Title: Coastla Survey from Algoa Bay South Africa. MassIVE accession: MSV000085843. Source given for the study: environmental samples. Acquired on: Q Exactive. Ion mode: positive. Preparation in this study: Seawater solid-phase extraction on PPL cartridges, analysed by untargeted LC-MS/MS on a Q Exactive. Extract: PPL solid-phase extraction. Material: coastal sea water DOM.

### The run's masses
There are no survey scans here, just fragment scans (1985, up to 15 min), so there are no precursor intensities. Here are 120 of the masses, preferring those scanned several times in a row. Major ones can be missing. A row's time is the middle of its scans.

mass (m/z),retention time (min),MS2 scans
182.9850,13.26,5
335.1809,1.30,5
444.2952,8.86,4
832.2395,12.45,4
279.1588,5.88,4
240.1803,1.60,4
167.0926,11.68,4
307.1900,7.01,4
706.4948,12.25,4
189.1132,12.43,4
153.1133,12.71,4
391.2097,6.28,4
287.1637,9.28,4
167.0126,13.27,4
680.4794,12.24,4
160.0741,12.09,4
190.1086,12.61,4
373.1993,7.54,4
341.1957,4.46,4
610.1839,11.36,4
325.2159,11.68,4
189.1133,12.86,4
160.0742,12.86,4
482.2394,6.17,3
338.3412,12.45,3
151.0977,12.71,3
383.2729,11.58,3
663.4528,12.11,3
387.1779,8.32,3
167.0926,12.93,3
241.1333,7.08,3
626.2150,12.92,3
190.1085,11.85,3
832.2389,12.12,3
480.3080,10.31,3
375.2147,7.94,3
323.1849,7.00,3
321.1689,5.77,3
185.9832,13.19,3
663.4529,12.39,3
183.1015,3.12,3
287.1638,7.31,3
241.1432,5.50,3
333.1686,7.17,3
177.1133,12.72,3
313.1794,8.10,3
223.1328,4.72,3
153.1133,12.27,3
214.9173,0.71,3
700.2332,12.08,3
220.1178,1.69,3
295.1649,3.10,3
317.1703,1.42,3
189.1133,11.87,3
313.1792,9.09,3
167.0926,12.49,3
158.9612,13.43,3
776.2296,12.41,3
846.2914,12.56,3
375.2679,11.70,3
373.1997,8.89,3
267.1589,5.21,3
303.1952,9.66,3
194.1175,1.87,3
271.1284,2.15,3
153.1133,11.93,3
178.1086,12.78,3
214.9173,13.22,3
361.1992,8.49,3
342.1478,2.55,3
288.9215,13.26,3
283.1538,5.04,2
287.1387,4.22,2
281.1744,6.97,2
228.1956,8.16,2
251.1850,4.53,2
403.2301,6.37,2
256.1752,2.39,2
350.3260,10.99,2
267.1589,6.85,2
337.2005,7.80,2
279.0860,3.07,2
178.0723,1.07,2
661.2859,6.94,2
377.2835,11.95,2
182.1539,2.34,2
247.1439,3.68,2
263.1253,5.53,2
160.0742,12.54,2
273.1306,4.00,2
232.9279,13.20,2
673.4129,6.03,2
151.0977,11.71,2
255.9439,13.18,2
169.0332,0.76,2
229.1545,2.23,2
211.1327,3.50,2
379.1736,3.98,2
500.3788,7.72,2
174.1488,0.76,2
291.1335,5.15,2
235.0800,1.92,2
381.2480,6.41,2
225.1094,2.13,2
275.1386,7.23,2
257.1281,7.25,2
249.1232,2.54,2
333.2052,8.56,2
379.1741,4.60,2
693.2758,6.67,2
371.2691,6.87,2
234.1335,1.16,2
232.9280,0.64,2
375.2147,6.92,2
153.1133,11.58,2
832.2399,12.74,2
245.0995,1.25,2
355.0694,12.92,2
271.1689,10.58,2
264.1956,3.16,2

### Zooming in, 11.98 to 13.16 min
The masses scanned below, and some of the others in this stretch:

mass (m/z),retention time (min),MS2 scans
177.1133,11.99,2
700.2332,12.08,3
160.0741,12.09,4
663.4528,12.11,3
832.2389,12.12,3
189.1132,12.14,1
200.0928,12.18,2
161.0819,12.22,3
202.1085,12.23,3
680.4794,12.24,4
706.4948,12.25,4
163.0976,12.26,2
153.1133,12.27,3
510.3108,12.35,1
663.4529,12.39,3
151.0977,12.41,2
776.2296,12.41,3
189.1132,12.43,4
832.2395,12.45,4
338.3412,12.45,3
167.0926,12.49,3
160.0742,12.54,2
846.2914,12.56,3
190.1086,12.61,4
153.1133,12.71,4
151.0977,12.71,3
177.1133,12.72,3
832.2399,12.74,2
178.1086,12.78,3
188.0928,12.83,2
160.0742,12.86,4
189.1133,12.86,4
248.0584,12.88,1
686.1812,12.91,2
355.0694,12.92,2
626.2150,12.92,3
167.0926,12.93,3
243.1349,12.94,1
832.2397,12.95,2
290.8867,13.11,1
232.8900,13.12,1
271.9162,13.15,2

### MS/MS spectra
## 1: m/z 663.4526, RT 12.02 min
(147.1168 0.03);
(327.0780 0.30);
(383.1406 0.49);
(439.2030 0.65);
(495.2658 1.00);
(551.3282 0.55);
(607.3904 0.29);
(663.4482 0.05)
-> Tris(2,4-di-tert-butylphenyl)phosphate, C42H63O4P, [M+H]+, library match (level 2). SMILES c1c(C(C)(C)C)ccc(OP(=O)(Oc2ccc(C(C)(C)C)cc2C(C)(C)C)Oc2ccc(C(C)(C)C)cc2C(C)(C)C)c1C(C)(C)C.
Peak formulas, by exact mass: 663.4482 = C42H64O4P+ (precursor); 607.3904 = C38H56O4P+; 551.3282 = C34H48O4P+; 495.2658 = C30H40O4P+; 439.2030 = C26H32O4P+; 383.1406 = C22H24O4P+

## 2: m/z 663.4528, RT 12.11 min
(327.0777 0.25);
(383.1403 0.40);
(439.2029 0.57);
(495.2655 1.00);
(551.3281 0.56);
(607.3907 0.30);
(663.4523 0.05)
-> Putatively Tris(2,4-di-tert-butylphenyl)phosphate (C42H63O4P, [M+H]+): CC(C)(C)c1ccc(OP(=O)(Oc2ccc(C(C)(C)C)cc2C(C)(C)C)Oc2ccc(C(C)(C)C)cc2C(C)(C)C)c(C(C)(C)C)c1 Stereochemistry is not determined.
Peak formulas, by exact mass: 663.4523 = C42H64O4P+ (precursor); 607.3907 = C38H56O4P+; 551.3281 = C34H48O4P+; 495.2655 = C30H40O4P+; 439.2029 = C26H32O4P+; 383.1403 = C22H24O4P+

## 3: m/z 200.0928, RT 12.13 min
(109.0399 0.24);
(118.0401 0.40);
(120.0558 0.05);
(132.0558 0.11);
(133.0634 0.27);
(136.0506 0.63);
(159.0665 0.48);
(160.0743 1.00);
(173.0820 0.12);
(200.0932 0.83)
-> Ion formula C10H10N5+; adduct and structure open.
Peak formulas, by exact mass: 200.0932 = C10H10N5+ (precursor); 173.0820 = C9H9N4+; 160.0743 = C8H8N4+•; 159.0665 = C8H7N4+; 133.0634 = C7H7N3+•; 132.0558 = C7H6N3+; 120.0558 = C6H6N3+; 118.0401 = C6H4N3+

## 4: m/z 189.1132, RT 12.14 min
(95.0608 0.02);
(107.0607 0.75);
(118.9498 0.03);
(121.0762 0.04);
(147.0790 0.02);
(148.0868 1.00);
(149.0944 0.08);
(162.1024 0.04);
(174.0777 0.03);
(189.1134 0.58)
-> Ion formula C10H13N4+; adduct and structure open.
Peak formulas, by exact mass: 189.1134 = C10H13N4+ (precursor); 162.1024 = C9H12N3+; 148.0868 = C8H10N3+; 121.0762 = C7H9N2+; 107.0607 = C6H7N2+

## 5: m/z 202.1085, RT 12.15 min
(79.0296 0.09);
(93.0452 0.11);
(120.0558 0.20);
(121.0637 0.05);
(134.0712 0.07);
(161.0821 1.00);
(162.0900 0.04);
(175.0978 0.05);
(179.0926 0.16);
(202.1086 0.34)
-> Ion formula C10H12N5+; adduct and structure open.
Peak formulas, by exact mass: 202.1086 = C10H12N5+ (precursor); 175.0978 = C9H11N4+; 161.0821 = C8H9N4+; 134.0712 = C7H8N3+; 120.0558 = C6H6N3+; 93.0452 = C5H5N2+; 79.0296 = C4H3N2+

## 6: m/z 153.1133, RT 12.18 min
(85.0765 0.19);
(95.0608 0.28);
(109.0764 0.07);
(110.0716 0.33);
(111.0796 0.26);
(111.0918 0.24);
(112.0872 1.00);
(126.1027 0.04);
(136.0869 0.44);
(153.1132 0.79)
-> Ion formula C7H13N4+; adduct and structure open.
Peak formulas, by exact mass: 153.1132 = C7H13N4+ (precursor); 136.0869 = C7H10N3+; 126.1027 = C6H12N3+; 112.0872 = C5H10N3+; 111.0918 = C6H11N2+; 110.0716 = C5H8N3+; 109.0764 = C6H9N2+; 95.0608 = C5H7N2+; 85.0765 = C4H9N2+

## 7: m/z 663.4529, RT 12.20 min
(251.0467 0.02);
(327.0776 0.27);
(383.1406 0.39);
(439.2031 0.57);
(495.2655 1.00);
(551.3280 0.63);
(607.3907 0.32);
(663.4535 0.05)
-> [M+H]+ of Tris(2,4-di-tert-butylphenyl)phosphate (C42H63O4P); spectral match. CC(C)(C)c1ccc(OP(=O)(Oc2ccc(C(C)(C)C)cc2C(C)(C)C)Oc2ccc(C(C)(C)C)cc2C(C)(C)C)c(C(C)(C)C)c1.
Peak formulas, by exact mass: 663.4535 = C42H64O4P+ (precursor); 607.3907 = C38H56O4P+; 551.3280 = C34H48O4P+; 495.2655 = C30H40O4P+; 439.2031 = C26H32O4P+; 383.1406 = C22H24O4P+

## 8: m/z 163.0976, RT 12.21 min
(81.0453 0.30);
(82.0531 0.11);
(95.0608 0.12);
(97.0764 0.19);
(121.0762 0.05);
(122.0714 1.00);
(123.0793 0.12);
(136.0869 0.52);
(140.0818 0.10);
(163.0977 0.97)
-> Ion formula C8H11N4+; adduct and structure open.
Peak formulas, by exact mass: 163.0977 = C8H11N4+ (precursor); 136.0869 = C7H10N3+; 123.0793 = C6H9N3+•; 122.0714 = C6H8N3+; 121.0762 = C7H9N2+; 97.0764 = C5H9N2+; 95.0608 = C5H7N2+; 81.0453 = C4H5N2+

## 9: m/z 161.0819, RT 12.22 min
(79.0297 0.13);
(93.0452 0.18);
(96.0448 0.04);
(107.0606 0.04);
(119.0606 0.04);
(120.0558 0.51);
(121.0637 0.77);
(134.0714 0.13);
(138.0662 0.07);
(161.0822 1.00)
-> Ion formula C8H9N4+; adduct and structure open.
Peak formulas, by exact mass: 161.0822 = C8H9N4+ (precursor); 134.0714 = C7H8N3+; 121.0637 = C6H7N3+•; 120.0558 = C6H6N3+; 119.0606 = C7H7N2+; 107.0606 = C6H7N2+; 93.0452 = C5H5N2+; 79.0297 = C4H3N2+

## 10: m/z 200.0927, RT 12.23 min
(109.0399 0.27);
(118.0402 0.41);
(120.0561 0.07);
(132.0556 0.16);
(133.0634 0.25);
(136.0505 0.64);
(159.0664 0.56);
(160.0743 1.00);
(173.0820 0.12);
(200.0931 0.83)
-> Ion formula C10H10N5+; adduct and structure open.
Peak formulas, by exact mass: 200.0931 = C10H10N5+ (precursor); 173.0820 = C9H9N4+; 160.0743 = C8H8N4+•; 159.0664 = C8H7N4+; 133.0634 = C7H7N3+•; 132.0556 = C7H6N3+; 120.0561 = C6H6N3+; 118.0402 = C6H4N3+

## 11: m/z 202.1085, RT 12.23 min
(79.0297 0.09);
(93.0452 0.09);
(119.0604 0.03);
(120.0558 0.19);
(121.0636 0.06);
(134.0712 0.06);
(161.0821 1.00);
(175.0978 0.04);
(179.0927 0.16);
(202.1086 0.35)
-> Ion formula C10H12N5+; adduct and structure open.
Peak formulas, by exact mass: 202.1086 = C10H12N5+ (precursor); 175.0978 = C9H11N4+; 161.0821 = C8H9N4+; 134.0712 = C7H8N3+; 120.0558 = C6H6N3+; 93.0452 = C5H5N2+; 79.0297 = C4H3N2+

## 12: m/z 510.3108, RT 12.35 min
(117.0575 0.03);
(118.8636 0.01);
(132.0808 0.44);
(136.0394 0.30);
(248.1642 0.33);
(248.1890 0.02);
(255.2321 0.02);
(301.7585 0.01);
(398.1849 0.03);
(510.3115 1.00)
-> Cyasorb, C33H39N3O2, [M+H]+, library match (level 2). SMILES CCCCCCCCOc1ccc(-c2nc(-c3ccc(C)cc3C)nc(-c3ccc(C)cc3C)n2)c(O)c1.
Peak formulas, by exact mass: 510.3115 = C33H40N3O2+ (precursor); 248.1642 = C15H22NO2+; 136.0394 = C7H6NO2+; 132.0808 = C9H10N+

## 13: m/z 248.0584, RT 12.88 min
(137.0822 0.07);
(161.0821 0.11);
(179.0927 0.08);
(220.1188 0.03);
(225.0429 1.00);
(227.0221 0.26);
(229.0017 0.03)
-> Small ions: 161.0821 C8H9N4+. Formula: undetermined. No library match.

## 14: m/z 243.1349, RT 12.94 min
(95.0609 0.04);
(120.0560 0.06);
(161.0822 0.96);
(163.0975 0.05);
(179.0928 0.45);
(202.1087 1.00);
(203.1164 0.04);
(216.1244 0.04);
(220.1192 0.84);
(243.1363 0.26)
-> Ion formula C12H15N6+; adduct and structure open. Another ion of the same compound would help confirm this.
Peak formulas, by exact mass: 243.1363 = C12H15N6+ (precursor); 202.1087 = C10H12N5+; 163.0975 = C8H11N4+; 161.0822 = C8H9N4+; 120.0560 = C6H6N3+; 95.0609 = C5H7N2+

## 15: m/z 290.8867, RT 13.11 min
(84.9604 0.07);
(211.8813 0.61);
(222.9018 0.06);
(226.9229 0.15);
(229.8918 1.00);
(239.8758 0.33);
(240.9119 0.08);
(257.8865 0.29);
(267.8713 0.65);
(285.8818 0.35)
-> Likely inorganic or metal-containing ion.

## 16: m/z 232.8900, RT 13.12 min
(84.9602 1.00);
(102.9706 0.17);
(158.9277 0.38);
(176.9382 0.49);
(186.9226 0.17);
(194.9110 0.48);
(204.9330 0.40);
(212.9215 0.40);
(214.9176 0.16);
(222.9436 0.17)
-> Likely inorganic or metal-containing ion.

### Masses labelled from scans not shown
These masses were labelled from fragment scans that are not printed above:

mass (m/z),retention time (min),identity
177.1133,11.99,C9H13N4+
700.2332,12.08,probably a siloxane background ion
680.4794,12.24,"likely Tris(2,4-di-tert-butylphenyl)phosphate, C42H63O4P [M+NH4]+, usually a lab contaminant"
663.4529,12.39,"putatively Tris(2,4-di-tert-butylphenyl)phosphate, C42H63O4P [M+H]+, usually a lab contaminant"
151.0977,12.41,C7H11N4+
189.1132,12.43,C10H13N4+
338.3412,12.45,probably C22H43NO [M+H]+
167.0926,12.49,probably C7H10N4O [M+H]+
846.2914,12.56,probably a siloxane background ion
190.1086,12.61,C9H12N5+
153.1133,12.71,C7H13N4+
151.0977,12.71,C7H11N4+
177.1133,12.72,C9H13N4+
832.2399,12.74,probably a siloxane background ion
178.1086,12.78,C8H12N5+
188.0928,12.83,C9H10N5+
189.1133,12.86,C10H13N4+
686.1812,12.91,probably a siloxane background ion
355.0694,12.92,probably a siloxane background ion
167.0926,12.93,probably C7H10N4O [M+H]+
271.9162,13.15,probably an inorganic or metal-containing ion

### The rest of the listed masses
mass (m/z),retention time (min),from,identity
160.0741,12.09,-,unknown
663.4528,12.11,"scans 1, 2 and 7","putatively Tris(2,4-di-tert-butylphenyl)phosphate, C42H63O4P [M+H]+, usually a lab contaminant"
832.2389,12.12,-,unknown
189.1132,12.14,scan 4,C10H13N4+
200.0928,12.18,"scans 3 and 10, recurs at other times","C10H10N5+ (perhaps background, or a peak's tail)"
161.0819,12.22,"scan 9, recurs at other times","C8H9N4+ (perhaps background, or a peak's tail)"
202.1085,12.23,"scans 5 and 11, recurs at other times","C10H12N5+ (perhaps background, or a peak's tail)"
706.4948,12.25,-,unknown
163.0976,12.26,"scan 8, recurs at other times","C8H11N4+ (perhaps background, or a peak's tail)"
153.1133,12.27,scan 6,C7H13N4+
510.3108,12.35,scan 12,"putatively Cyasorb, C33H39N3O2 [M+H]+, usually a lab contaminant"
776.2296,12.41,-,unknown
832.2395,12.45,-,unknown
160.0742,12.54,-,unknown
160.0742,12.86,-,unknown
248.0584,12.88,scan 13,unknown
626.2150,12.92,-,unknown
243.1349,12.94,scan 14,probably C12H15N6+
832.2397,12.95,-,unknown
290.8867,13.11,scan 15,probably an inorganic or metal-containing ion
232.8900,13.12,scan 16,probably an inorganic or metal-containing ion